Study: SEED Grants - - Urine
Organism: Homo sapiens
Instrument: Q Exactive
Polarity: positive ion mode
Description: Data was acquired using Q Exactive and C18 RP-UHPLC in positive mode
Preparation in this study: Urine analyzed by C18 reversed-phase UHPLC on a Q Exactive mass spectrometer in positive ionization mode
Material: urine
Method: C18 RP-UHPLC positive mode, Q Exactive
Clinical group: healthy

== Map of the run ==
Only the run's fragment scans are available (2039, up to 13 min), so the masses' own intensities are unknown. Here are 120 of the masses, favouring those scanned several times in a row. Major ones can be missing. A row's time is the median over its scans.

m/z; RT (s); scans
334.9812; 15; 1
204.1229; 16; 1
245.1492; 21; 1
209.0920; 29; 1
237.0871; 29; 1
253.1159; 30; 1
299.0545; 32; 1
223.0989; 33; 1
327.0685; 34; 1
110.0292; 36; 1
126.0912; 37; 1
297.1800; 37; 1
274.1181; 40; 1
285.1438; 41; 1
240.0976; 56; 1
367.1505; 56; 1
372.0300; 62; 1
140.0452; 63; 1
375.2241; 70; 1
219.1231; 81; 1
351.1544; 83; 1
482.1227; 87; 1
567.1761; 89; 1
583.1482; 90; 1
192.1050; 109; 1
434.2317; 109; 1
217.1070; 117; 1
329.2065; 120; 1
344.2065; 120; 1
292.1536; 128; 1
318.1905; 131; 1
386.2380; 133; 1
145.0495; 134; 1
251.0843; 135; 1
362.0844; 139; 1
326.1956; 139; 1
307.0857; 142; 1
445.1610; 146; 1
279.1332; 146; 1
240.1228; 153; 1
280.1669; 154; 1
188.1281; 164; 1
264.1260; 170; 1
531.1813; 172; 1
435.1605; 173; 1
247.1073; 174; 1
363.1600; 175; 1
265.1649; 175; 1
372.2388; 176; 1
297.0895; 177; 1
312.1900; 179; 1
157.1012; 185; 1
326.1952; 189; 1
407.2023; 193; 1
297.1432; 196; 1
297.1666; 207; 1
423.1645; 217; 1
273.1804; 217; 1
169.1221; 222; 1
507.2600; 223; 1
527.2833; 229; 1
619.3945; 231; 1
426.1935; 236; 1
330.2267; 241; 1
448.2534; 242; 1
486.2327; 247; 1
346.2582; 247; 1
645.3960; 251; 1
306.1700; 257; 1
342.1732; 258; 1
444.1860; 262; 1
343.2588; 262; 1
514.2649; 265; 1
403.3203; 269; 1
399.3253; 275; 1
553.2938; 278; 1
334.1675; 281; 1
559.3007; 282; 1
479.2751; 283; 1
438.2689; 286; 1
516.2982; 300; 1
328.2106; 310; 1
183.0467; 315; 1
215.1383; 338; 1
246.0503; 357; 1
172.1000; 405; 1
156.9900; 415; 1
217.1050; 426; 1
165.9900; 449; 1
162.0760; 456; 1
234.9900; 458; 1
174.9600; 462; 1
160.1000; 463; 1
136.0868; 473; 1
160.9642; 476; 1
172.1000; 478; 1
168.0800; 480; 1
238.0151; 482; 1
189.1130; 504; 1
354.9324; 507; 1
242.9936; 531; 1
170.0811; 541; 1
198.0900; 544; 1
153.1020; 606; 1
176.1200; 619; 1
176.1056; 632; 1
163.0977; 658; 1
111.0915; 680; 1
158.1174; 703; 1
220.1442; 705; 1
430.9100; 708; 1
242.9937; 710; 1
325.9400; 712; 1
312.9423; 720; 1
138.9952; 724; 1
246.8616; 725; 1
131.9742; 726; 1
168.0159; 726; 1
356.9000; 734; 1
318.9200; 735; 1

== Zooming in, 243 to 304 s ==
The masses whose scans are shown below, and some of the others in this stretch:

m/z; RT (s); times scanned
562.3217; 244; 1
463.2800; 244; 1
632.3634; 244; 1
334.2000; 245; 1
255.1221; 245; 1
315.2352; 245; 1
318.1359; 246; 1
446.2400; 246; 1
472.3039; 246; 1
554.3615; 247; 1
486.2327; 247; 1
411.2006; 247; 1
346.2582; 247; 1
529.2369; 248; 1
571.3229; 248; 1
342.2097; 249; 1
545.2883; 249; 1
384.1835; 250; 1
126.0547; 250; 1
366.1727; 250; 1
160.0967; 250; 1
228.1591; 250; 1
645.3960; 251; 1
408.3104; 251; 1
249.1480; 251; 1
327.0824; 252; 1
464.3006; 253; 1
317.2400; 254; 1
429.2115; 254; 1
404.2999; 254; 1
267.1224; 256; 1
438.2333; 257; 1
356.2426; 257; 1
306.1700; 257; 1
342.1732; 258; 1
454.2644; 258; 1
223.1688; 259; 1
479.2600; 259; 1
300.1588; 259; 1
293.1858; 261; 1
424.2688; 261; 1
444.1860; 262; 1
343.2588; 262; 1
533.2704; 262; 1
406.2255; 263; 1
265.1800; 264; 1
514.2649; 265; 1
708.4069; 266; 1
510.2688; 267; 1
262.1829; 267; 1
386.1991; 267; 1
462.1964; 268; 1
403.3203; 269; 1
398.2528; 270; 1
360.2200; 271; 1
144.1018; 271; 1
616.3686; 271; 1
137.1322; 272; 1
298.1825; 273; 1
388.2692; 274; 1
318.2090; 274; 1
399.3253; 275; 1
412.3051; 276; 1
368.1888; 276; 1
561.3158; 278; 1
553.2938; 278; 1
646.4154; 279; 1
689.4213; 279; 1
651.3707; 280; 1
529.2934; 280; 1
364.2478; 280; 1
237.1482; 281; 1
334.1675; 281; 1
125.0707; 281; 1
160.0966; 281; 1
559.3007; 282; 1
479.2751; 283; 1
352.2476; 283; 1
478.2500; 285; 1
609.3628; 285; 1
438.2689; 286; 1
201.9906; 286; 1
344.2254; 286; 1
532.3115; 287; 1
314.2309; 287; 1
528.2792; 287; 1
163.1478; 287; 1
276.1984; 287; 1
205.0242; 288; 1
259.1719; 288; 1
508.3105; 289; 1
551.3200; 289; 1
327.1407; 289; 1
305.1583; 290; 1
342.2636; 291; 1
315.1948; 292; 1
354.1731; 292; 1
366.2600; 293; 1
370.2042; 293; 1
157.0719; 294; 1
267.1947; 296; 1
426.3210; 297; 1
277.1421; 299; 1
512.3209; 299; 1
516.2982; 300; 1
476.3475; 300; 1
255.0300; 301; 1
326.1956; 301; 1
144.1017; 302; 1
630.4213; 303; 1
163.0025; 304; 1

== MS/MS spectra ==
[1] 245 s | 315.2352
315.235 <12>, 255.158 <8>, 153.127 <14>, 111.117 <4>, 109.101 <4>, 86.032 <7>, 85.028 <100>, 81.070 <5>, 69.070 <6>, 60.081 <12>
Composition C17H32NO4+; not identified further. Likely class: Fatty Acyls. The selected precursor is its M+1 isotope peak.

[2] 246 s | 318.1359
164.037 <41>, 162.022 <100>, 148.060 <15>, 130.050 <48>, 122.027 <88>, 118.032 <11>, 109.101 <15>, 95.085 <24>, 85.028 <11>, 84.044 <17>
Tentative composition C14H24NO5S+.
Peak formulas, by exact mass: m/z 84.044 C4H6NO+ | m/z 85.028 C4H5O2+ | m/z 95.085 C7H11+ | m/z 109.101 C8H13+ | m/z 118.032 C4H8NOS+ | m/z 122.027 C3H8NO2S+ loss of C11H16O3 | m/z 130.050 C5H8NO3+ loss of C9H16O2S | m/z 148.060 C5H10NO4+ loss of C9H14OS | m/z 162.022 C5H8NO3S+ loss of C9H16O2 | m/z 164.037 C5H10NO3S+ loss of C9H14O2

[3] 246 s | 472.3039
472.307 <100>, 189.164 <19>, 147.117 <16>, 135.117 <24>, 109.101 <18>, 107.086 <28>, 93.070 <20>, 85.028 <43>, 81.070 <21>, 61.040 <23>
Tentative composition C28H42NO5+.
Peak formulas, by exact mass: m/z 81.070 C6H9+ | m/z 85.028 C4H5O2+ | m/z 93.070 C7H9+ | m/z 107.086 C8H11+ | m/z 109.101 C8H13+ | m/z 135.117 C10H15+ | m/z 147.117 C11H15+ | m/z 189.164 C14H21+ | m/z 472.307 precursor

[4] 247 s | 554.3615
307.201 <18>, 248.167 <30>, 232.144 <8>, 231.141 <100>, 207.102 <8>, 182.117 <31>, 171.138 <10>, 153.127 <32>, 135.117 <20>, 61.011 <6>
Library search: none. No confident formula. Small ions: 171.138 C10H19O2+, 153.127 C10H17O+, 135.117 C10H15+.

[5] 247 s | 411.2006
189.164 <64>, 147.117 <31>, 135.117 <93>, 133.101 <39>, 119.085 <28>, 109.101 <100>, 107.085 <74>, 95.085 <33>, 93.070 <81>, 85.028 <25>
Tentative composition C21H31O8+.
Peak formulas, by exact mass: m/z 85.028 C4H5O2+ | m/z 93.070 C7H9+ | m/z 95.085 C7H11+ | m/z 107.085 C8H11+ | m/z 109.101 C8H13+ | m/z 119.085 C9H11+ | m/z 133.101 C10H13+ | m/z 135.117 C10H15+ | m/z 147.117 C11H15+ | m/z 189.164 C14H21+

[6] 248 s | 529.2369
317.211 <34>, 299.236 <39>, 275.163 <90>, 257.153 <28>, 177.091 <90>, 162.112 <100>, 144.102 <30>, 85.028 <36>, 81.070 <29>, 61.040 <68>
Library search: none. No confident formula. Small ions: 162.112 C7H16NO3+, 144.102 C7H14NO2+, 85.028 C4H5O2+, 81.070 C6H9+.

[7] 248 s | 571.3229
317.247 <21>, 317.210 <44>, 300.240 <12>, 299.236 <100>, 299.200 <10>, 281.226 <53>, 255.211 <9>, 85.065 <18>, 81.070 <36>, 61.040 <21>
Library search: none. Tentative formulas, best first: C28H47N2O10+ 0.15. Small ions: 85.065 C5H9O+, 81.070 C6H9+.

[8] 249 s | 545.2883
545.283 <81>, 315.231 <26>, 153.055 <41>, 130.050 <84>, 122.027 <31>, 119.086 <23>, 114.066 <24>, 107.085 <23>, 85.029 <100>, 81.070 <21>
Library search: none. Tentative formulas, best first: C26H45N2O8S+ 0.29. Small ions: 153.055 C8H9O3+, 130.050 C5H8NO3+, 119.086 C9H11+, 114.066 C4H8N3O+, 107.085 C8H11+, 85.029 C4H5O2+, 81.070 C6H9+.

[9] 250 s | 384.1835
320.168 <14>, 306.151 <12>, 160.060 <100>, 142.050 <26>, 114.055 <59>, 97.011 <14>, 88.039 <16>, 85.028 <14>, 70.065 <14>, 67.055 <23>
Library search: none. Tentative formulas, best first: C19H30NO5S+ 0.89. Top candidate: [M+H]+ of C19H29NO5S. If C19H30NO5S+: peaks explained: 320.168 C18H26NO2S+, 306.151 C17H24NO2S+, 160.060 C6H10NO4+, 142.050 C6H8NO3+, 114.055 C5H8NO2+, 97.011 C5H5S+, 88.039 C3H6NO2+, 85.028 C4H5O2+, 70.065 C4H8N+, 67.055 C5H7+. Neutral losses: CH2O2 + H2O to 320.168.

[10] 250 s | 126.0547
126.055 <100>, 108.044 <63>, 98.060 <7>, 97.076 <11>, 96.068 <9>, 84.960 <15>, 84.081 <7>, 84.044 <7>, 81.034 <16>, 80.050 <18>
Ion C6H8NO2+, likely [M+H]+ of C6H7NO2; structure open. Likely class: Phenols.
Peak formulas, by exact mass: m/z 80.050 C5H6N+ loss of CH2O2 | m/z 81.034 C5H5O+ loss of CH3NO | m/z 84.044 C4H6NO+ loss of C2H2O | m/z 98.060 C5H8NO+ loss of CO | m/z 108.044 C6H6NO+ loss of H2O | m/z 126.055 precursor
Possible structures for C6H7NO2 [M+H]+ (probability): 4-aminobenzene-1,3-diol, Nc1ccc(O)cc1O, p=0.14 | 4-Aminocatechol, Nc1ccc(O)c(O)c1, p=0.12 | 3-aminobenzene-1,2-diol, Nc1cccc(O)c1O, p=0.07 | 2-aminobenzene-1,3-diol, Nc1c(O)cccc1O, p=0.05 | aminohydroquinone, Nc1cc(O)ccc1O, p=0.04 | something else, p=0.58

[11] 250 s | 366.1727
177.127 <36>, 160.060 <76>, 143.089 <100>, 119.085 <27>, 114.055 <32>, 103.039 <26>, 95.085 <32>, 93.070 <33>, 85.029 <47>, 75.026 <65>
Tentative composition C19H28NO4S+.
Peak formulas, by exact mass: m/z 75.026 C3H7S+ | m/z 85.029 C4H5O2+ | m/z 93.070 C7H9+ | m/z 95.085 C7H11+ | m/z 103.039 C4H7O3+ | m/z 114.055 C5H8NO2+ | m/z 119.085 C9H11+ | m/z 143.089 C8H15S+ | m/z 160.060 C6H10NO4+ | m/z 177.127 C12H17O+ loss of C7H11NO3S
Possible structures for C19H27NO4S [M+H]+ (probability): C=C1CCC2C(C)(CO)C(O)CCC2(C)C1CC=C1NC(=O)SC1=O, p=0.10 | C=C1CCC2C(C)(CO)C(O)CCC2(C)C1CC=C1SC(=O)NC1=O, p=0.04 | something else, p=0.86

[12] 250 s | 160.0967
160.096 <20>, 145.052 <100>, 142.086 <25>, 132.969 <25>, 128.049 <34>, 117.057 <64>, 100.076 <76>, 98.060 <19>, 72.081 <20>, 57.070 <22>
Composition C7H14NO3+; not identified further.

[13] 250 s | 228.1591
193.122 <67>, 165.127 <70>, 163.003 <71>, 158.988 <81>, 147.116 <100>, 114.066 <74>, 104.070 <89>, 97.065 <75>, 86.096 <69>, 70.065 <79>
Ion C12H22NO3+, likely [M+H]+ of C12H21NO3; structure open.
Peak formulas, by exact mass: m/z 70.065 C4H8N+ loss of C8H14O3 | m/z 86.096 C5H12N+ loss of C7H10O3 | m/z 97.065 C6H9O+ loss of C6H13NO2 | m/z 104.070 C4H10NO2+ loss of C8H12O | m/z 147.116 C11H15+ | m/z 165.127 C11H17O+ loss of CH5NO2 | m/z 193.122 C12H17O2+ loss of H2O + NH3

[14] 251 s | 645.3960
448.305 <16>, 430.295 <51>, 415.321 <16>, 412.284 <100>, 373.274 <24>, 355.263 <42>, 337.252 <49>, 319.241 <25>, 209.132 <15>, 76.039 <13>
Ion C32H57N2O11+, likely [M+NH4]+ of C32H53NO11; structure open.

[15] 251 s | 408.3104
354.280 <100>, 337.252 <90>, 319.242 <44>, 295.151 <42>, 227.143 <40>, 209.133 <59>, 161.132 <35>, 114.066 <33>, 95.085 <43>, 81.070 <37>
Ion C24H42NO4+, likely [M+H]+ of C24H41NO4; structure open. Likely class: Steroids and steroid derivatives.
Peak formulas, by exact mass: m/z 81.070 C6H9+ | m/z 95.085 C7H11+ | m/z 161.132 C12H17+ | m/z 209.133 C16H17+ | m/z 319.242 C24H31+ | m/z 337.252 C24H33O+ | m/z 354.280 C24H36NO+ loss of 3 H2O
Possible structures for C24H41NO4 [M+H]+ (probability): CC(CCC(N)=O)C1CCC2C3C(O)CC4CC(O)CCC4(C)C3CC(O)C12C, p=0.13 | something else, p=0.87

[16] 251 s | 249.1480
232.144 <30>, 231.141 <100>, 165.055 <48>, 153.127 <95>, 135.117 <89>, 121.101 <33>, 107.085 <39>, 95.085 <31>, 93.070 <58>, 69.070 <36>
Ion C15H21O3+, likely [M+H]+ of C15H20O3; structure open.
Peak formulas, by exact mass: m/z 69.070 C5H9+ loss of C10H12O3 | m/z 93.070 C7H9+ loss of C8H12O3 | m/z 95.085 C7H11+ loss of C8H10O3 | m/z 107.085 C8H11+ loss of C7H10O3 | m/z 121.101 C9H13+ loss of C6H8O3 | m/z 135.117 C10H15+ loss of C5H6O3 | m/z 153.127 C10H17O+ loss of C5H4O2 | m/z 165.055 C9H9O3+ loss of C6H12

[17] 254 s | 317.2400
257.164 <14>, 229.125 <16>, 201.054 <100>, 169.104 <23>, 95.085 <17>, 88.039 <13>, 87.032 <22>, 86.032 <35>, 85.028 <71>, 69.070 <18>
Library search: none. No confident formula. Small ions: 95.085 C7H11+, 88.039 C3H6NO2+, 85.028 C4H5O2+, 69.070 C5H9+.

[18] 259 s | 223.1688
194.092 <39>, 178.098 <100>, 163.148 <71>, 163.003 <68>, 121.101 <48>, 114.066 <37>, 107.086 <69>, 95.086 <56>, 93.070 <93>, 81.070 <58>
Composition C14H23O2+; not identified further.
Peak formulas, by exact mass: m/z 81.070 C6H9+ loss of C8H14O2 | m/z 93.070 C7H9+ loss of C7H14O2 | m/z 95.086 C7H11+ loss of C7H12O2 | m/z 107.086 C8H11+ loss of C6H12O2 | m/z 121.101 C9H13+ loss of C5H10O2 | m/z 163.148 C12H19+ loss of C2H4O2

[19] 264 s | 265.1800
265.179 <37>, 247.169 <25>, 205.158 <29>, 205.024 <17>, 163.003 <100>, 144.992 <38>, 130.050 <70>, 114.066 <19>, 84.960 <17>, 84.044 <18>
Tentative composition C16H25O3+. This ion alone may not settle the call. Much of the strong signal is not assigned to this ion.

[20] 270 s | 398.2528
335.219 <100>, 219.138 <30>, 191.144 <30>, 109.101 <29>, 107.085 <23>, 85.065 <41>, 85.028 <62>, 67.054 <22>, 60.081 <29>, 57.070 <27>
CAR 14:3;O2, C21H35NO6, [M+H]+; acylcarnitine by its class-specific fragments.
Peak formulas, by exact mass: m/z 57.070 C4H9+ | m/z 60.081 C3H10N+ | m/z 67.054 C5H7+ | m/z 85.028 C4H5O2+ | m/z 85.065 C5H9O+ | m/z 107.085 C8H11+ | m/z 109.101 C8H13+ | m/z 191.144 C13H19O+ | m/z 219.138 C14H19O2+ loss of C7H17NO4

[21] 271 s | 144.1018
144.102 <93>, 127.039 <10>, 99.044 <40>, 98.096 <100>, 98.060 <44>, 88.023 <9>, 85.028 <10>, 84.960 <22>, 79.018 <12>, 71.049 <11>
Composition C7H14NO2+; not identified further.
Peak formulas, by exact mass: m/z 71.049 C4H7O+ loss of C3H7NO | m/z 79.018 C5H3O+ | m/z 85.028 C4H5O2+ loss of C3H9N | m/z 98.060 C5H8NO+ loss of C2H6O | m/z 98.096 C6H12N+ loss of CH2O2 | m/z 99.044 C5H7O2+ loss of C2H7N | m/z 144.102 precursor

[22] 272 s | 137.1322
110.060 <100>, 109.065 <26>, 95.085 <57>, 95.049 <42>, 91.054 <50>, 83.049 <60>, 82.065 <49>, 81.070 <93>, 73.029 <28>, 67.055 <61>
Composition C10H17+; not identified further.

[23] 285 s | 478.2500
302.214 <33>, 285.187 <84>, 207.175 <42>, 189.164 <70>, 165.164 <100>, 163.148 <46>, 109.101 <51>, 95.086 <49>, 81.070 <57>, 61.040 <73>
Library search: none. No confident formula. Small ions: 165.164 C12H21+, 163.148 C12H19+, 109.101 C8H13+, 95.086 C7H11+, 81.070 C6H9+.

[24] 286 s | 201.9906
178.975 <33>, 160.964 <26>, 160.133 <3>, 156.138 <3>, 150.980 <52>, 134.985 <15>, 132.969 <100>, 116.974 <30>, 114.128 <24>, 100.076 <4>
Likely inorganic or metal-containing ion.

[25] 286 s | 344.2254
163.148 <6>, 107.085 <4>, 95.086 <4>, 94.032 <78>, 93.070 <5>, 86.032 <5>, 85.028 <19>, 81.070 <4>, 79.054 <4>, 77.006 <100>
Tentative composition C18H34NO3S+. A better scan would help confirm this.
Peak formulas, by exact mass: m/z 77.006 C2H5OS+ | m/z 85.028 C4H5O2+ | m/z 93.070 C7H9+ | m/z 94.032 C2H8NOS+ | m/z 95.086 C7H11+ | m/z 107.085 C8H11+ | m/z 163.148 C12H19+ loss of C6H15NO3S

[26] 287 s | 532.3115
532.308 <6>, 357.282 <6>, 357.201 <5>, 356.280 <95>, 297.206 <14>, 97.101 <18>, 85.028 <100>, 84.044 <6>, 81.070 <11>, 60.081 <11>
Tentative composition C26H46NO10+.
Peak formulas, by exact mass: m/z 60.081 C3H10N+ | m/z 81.070 C6H9+ | m/z 84.044 C4H6NO+ | m/z 85.028 C4H5O2+ | m/z 97.101 C7H13+ | m/z 297.206 C17H29O4+ | m/z 356.280 C20H38NO4+ loss of C6H8O6 | m/z 532.308 precursor

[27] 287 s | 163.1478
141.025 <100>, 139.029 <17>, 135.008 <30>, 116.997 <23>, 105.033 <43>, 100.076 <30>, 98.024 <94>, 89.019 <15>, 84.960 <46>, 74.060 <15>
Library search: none. No confident formula.

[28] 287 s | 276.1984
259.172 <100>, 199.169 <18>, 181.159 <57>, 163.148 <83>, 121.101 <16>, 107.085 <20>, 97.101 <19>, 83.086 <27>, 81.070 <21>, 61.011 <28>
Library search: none. Tentative formulas, best first: C14H30NO2S+ 0.87. Top candidate: [M+H]+ of C14H29NO2S. If C14H30NO2S+: fragment formulas: 259.172 C14H27O2S+, 199.169 C12H23O2+, 181.159 C12H21O+, 163.148 C12H19+, 121.101 C9H13+, 107.085 C8H11+, 97.101 C7H13+, 83.086 C6H11+, 81.070 C6H9+, 61.011 C2H5S+. Neutral losses: NH3 to 259.172.

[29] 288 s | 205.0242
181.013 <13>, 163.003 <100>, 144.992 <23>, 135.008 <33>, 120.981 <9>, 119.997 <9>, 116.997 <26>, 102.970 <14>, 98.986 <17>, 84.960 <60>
Probably not a sample metabolite as such: calcium adduct ion, CaC3H9N4O4+.

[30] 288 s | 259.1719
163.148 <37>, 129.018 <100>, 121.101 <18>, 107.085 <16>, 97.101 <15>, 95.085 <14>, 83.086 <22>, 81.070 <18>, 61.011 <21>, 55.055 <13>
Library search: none. No confident formula. Small ions: 97.101 C7H13+, 95.085 C7H11+, 83.086 C6H11+, 81.070 C6H9+, 55.055 C4H7+.

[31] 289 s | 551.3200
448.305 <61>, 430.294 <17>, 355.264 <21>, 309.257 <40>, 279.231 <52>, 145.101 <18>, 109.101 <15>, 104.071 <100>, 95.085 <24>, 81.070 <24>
Ion C30H47O9+, likely [M+H-H2O]+ of C30H48O10; structure open. Likely class: Steroids and steroid derivatives. A better scan would help confirm this.
Peak formulas, by exact mass: m/z 81.070 C6H9+ | m/z 95.085 C7H11+ | m/z 109.101 C8H13+ | m/z 145.101 C11H13+ | m/z 279.231 C18H31O2+ | m/z 309.257 C23H33+ | m/z 355.264 C24H35O2+ loss of C6H12O7

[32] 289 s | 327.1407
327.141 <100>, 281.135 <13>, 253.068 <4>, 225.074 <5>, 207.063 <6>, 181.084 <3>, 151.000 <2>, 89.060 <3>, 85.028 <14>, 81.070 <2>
Ion C14H24NaO7+, likely [M+Na]+ of C14H24O7; structure open. Likely class: Carboxylic acids and derivatives.
Peak formulas, by exact mass: m/z 81.070 C6H9+ | m/z 85.028 C4H5O2+ | m/z 89.060 C4H9O2+ | m/z 151.000 C5H4NaO4+ loss of C9H20O3 | m/z 181.084 C8H14NaO3+ loss of C6H10O4 | m/z 207.063 C9H12NaO4+ loss of C5H12O3 | m/z 225.074 C9H14NaO5+ loss of C5H10O2 | m/z 253.068 C10H14NaO6+ loss of C4H10O | m/z 281.135 C13H22NaO5+ loss of CH2O2 | m/z 327.141 precursor
Possible structures for C14H24O7 [M+Na]+ (probability): 1,3-Dibutyl citrate, CCCCOC(=O)CC(O)(CC(=O)OCCCC)C(=O)O, p=0.14 | CC(C)COC(=O)CC(O)(CC(=O)OCC(C)C)C(=O)O, p=0.04 | something else, p=0.82

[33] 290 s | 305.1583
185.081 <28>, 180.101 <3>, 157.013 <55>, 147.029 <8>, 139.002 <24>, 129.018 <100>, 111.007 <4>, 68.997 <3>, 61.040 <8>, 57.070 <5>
Comes out with scan 32, and together they fit one molecule, C14H24O7, as [M+Na]+ there and [M+H]+ here. [M+H]+ of C14H24O7; a weak lead is 5-butoxy-3-butoxycarbonyl-3-hydroxy-5-oxopentanoic acid, CCCCOC(=O)CC(O)(CC(=O)O)C(=O)OCCCC or something close to it. Likely class: Carboxylic acids and derivatives.
Peak formulas, by exact mass: m/z 57.070 C4H9+ | m/z 129.018 C5H5O4+ loss of C9H20O3 | m/z 147.029 C5H7O5+ loss of C9H18O2 | m/z 157.013 C6H5O5+ | m/z 185.081 C9H13O4+ loss of C5H12O3
Possible structures for C14H24O7 [M+H]+ (probability): 5-butoxy-3-butoxycarbonyl-3-hydroxy-5-oxopentanoic acid, CCCCOC(=O)CC(O)(CC(=O)O)C(=O)OCCCC, p=0.36 | 1,3-Dibutyl citrate, CCCCOC(=O)CC(O)(CC(=O)OCCCC)C(=O)O, p=0.22 | CCCCOC(=O)CC(O)(CC(=O)OCC)C(=O)OCC, p=0.03 | something else, p=0.39

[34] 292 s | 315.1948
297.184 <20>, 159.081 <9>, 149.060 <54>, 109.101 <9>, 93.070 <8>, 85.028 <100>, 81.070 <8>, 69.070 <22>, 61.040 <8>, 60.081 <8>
Composition C20H27O3+; not identified further.
Peak formulas, by exact mass: m/z 69.070 C5H9+ | m/z 81.070 C6H9+ | m/z 85.028 C4H5O2+ | m/z 93.070 C7H9+ | m/z 109.101 C8H13+ | m/z 149.060 C9H9O2+ loss of C11H18O | m/z 159.081 C11H11O+ loss of C9H16O2 | m/z 297.184 C20H25O2+ loss of H2O

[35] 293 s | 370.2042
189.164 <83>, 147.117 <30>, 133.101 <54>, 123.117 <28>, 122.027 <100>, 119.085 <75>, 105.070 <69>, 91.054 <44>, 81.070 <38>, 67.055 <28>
Ion C19H32NO4S+, likely [M+H]+ of C19H31NO4S; structure open.
Peak formulas, by exact mass: m/z 67.055 C5H7+ | m/z 81.070 C6H9+ | m/z 91.054 C7H7+ | m/z 105.070 C8H9+ | m/z 119.085 C9H11+ | m/z 122.027 C3H8NO2S+ | m/z 123.117 C9H15+ | m/z 133.101 C10H13+ | m/z 147.117 C11H15+ | m/z 189.164 C14H21+ loss of C5H11NO4S
Possible structures for C19H31NO4S [M+H]+ (probability): CCCCCCCC=CC=CC=CC(CC(=O)O)SCC(N)C(=O)O (in silico), p=0.14 | something else, p=0.86

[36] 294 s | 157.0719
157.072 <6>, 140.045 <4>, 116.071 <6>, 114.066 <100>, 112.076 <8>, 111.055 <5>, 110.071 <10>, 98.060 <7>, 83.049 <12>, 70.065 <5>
Ion C5H9N4O2+, likely [M+H]+ of C5H8N4O2; structure open.
Peak formulas, by exact mass: m/z 70.065 C4H8N+ loss of CHN3O2 | m/z 114.066 C4H8N3O+ loss of HNCO | m/z 140.045 C5H6N3O2+ loss of NH3 | m/z 157.072 precursor

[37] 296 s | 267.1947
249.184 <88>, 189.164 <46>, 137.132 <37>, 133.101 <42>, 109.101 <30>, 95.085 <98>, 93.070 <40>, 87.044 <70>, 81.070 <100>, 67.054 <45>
Composition C16H27O3+; not identified further.
Peak formulas, by exact mass: m/z 67.054 C5H7+ | m/z 81.070 C6H9+ loss of C10H18O3 | m/z 87.044 C4H7O2+ loss of C12H20O | m/z 93.070 C7H9+ loss of C9H18O3 | m/z 95.085 C7H11+ loss of C9H16O3 | m/z 109.101 C8H13+ loss of C8H14O3 | m/z 133.101 C10H13+ loss of C6H14O3 | m/z 137.132 C10H17+ loss of C6H10O3 | m/z 189.164 C14H21+ loss of C2H6O3 | m/z 249.184 C16H25O2+ loss of H2O

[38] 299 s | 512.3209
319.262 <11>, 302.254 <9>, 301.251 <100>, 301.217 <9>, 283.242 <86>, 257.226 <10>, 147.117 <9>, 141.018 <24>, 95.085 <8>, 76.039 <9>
Ion C27H46NO8+, likely [M+NH4]+ of C27H42O8; structure open. Likely class: Steroids and steroid derivatives.
Peak formulas, by exact mass: m/z 95.085 C7H11+ | m/z 141.018 C6H5O4+ | m/z 147.117 C11H15+ | m/z 257.226 C19H29+ | m/z 283.242 C21H31+ | m/z 301.217 C20H29O2+ | m/z 301.251 C21H33O+ | m/z 319.262 C21H35O2+ loss of C6H11NO6
Possible structures for C27H42O8 [M+NH4]+ (probability): CC(=O)C1CCC2C3CCC4CC(OC5OC(C(=O)O)C(O)C(O)C5O)CCC4(C)C3CCC12C (in silico), p=0.19 | something else, p=0.81

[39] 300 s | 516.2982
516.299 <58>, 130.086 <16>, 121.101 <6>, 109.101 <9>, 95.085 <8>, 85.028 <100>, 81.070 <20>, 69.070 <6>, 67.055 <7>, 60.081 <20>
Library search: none. No confident formula. Small ions: 121.101 C9H13+, 109.101 C8H13+, 95.085 C7H11+, 85.028 C4H5O2+, 81.070 C6H9+, 69.070 C5H9+, 67.055 C5H7+, 60.081 C3H10N+. Often a marker: 85.028 (the acylcarnitine marker); isomers are possible.

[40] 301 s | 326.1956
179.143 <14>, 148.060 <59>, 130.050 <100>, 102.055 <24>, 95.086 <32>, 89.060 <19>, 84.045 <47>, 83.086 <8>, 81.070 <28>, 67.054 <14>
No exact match. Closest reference: 3-hydroxylauroyl glutamic acid, CCCCCCCCCC(O)CC(=O)NC(CCC(=O)O)C(=O)O ([M+H-H2O]+ 328.2118), shifted by -2.0157 (-H2). 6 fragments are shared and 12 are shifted. That gives C17H28NO5+. The link is tentative.
Peak formulas, by exact mass: m/z 67.054 C5H7+ | m/z 81.070 C6H9+ | m/z 83.086 C6H11+ | m/z 84.045 C4H6NO+ | m/z 95.086 C7H11+ | m/z 102.055 C4H8NO2+ | m/z 130.050 C5H8NO3+ loss of C12H20O2 | m/z 148.060 C5H10NO4+ loss of C12H18O | m/z 179.143 C12H19O+ loss of C5H9NO4

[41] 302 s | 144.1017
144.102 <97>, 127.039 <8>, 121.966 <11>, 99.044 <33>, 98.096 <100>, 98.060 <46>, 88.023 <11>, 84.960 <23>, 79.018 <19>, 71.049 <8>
Composition C7H14NO2+; not identified further.
Peak formulas, by exact mass: m/z 71.049 C4H7O+ loss of C3H7NO | m/z 79.018 C5H3O+ | m/z 98.060 C5H8NO+ loss of C2H6O | m/z 98.096 C6H12N+ loss of CH2O2 | m/z 99.044 C5H7O2+ loss of C2H7N | m/z 144.102 precursor

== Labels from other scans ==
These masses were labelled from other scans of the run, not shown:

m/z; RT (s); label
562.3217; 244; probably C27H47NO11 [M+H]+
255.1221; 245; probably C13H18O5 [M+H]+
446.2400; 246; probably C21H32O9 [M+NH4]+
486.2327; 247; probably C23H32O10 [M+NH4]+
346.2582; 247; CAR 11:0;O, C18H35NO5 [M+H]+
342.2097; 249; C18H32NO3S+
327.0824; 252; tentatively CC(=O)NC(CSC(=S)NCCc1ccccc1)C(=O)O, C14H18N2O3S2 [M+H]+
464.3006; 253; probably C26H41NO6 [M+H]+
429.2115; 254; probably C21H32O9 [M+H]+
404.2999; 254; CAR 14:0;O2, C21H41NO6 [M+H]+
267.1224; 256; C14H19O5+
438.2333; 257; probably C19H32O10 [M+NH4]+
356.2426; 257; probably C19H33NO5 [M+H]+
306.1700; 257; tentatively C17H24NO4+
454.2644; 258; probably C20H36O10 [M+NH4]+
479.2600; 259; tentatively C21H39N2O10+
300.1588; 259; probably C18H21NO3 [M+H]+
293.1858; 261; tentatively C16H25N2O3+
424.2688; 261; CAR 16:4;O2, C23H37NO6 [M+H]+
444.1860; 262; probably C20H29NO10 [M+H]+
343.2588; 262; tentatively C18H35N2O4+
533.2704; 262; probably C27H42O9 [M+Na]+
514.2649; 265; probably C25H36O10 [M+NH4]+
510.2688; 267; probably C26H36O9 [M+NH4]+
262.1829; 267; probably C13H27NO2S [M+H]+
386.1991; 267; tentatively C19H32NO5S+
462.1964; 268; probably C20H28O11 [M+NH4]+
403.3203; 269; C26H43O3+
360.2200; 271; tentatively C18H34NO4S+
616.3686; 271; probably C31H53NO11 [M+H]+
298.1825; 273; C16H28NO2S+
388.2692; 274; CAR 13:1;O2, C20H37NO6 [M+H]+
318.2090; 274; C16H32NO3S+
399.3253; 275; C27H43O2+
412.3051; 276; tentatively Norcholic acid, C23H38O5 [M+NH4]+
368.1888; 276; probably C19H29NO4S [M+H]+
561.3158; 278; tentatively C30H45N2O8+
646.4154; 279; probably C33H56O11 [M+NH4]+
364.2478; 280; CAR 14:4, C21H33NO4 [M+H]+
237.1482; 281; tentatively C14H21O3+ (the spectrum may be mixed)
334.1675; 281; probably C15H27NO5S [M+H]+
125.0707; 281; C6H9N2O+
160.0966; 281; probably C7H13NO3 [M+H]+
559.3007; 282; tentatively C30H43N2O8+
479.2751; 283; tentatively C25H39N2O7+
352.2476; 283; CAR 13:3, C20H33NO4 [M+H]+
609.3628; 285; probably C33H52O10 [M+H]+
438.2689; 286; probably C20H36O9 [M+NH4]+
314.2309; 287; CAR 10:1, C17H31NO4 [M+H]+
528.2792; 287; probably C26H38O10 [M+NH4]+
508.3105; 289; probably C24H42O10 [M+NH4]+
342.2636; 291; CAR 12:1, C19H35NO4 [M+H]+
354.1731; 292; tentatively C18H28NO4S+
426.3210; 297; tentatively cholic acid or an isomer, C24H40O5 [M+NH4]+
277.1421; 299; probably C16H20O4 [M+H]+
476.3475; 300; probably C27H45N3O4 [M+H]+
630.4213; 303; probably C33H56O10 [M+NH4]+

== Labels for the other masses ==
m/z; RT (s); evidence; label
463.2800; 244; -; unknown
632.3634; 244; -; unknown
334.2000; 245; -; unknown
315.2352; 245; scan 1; perhaps an isotope peak of C17H32NO4+
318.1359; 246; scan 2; tentatively C14H24NO5S+
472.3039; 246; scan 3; tentatively C28H42NO5+
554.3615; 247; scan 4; unknown
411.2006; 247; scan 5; tentatively C21H31O8+
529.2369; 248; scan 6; unknown
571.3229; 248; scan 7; unknown
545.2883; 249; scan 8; unknown
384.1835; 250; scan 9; unknown
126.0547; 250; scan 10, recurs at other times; probably C6H7NO2 [M+H]+ (perhaps background, or a peak's tail)
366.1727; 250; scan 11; tentatively C19H28NO4S+
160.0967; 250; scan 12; probably C7H14NO3+
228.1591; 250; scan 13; probably C12H21NO3 [M+H]+
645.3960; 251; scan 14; probably C32H53NO11 [M+NH4]+
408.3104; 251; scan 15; probably C24H41NO4 [M+H]+
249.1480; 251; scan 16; probably C15H20O3 [M+H]+
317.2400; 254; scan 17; unknown
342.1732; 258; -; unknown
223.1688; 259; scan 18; C14H23O2+
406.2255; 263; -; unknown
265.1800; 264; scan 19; tentatively C16H25O3+ (the spectrum may be mixed)
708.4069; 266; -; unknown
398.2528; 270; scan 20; CAR 14:3;O2, C21H35NO6 [M+H]+
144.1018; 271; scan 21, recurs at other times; C7H14NO2+ (perhaps background, or a peak's tail)
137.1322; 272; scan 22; probably C10H17+
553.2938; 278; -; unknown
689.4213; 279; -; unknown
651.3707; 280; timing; probably [M+Na]+ of the molecule that gives 646.4154 (C33H56O11)
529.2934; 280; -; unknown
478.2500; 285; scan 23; unknown
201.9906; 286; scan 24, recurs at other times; probably an inorganic or metal-containing ion (perhaps background, or a peak's tail)
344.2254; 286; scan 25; tentatively C18H34NO3S+
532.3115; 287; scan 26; tentatively C26H46NO10+
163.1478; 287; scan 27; unknown
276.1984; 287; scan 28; unknown
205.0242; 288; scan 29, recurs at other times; probably a calcium adduct ion (perhaps background, or a peak's tail)
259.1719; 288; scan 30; unknown
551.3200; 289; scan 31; probably C30H48O10 [M+H-H2O]+
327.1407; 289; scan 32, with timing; probably [M+Na]+ of the molecule that gives 305.1583 (C14H24O7)
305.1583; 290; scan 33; tentatively 5-butoxy-3-butoxycarbonyl-3-hydroxy-5-oxopentanoic acid or an isomer, C14H24O7 [M+H]+
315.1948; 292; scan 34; C20H27O3+
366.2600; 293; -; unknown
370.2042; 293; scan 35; probably C19H31NO4S [M+H]+
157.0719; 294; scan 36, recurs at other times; probably C5H8N4O2 [M+H]+ (perhaps background, or a peak's tail)
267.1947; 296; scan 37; C16H27O3+
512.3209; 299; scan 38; probably C27H42O8 [M+NH4]+
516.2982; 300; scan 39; unknown
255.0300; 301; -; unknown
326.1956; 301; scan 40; C17H28NO5+
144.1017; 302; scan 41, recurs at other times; C7H14NO2+ (perhaps background, or a peak's tail)
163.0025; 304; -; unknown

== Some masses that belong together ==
- At 279 s, 2 masses probably come from one molecule, C33H56O11: 646.4154 [M+NH4]+ and 651.3707 [M+Na]+.
- At 290 s, 2 masses probably come from one molecule, tentatively 5-butoxy-3-butoxycarbonyl-3-hydroxy-5-oxopentanoic acid or an isomer (C14H24O7): 305.1583 [M+H]+ and 327.1407 [M+Na]+.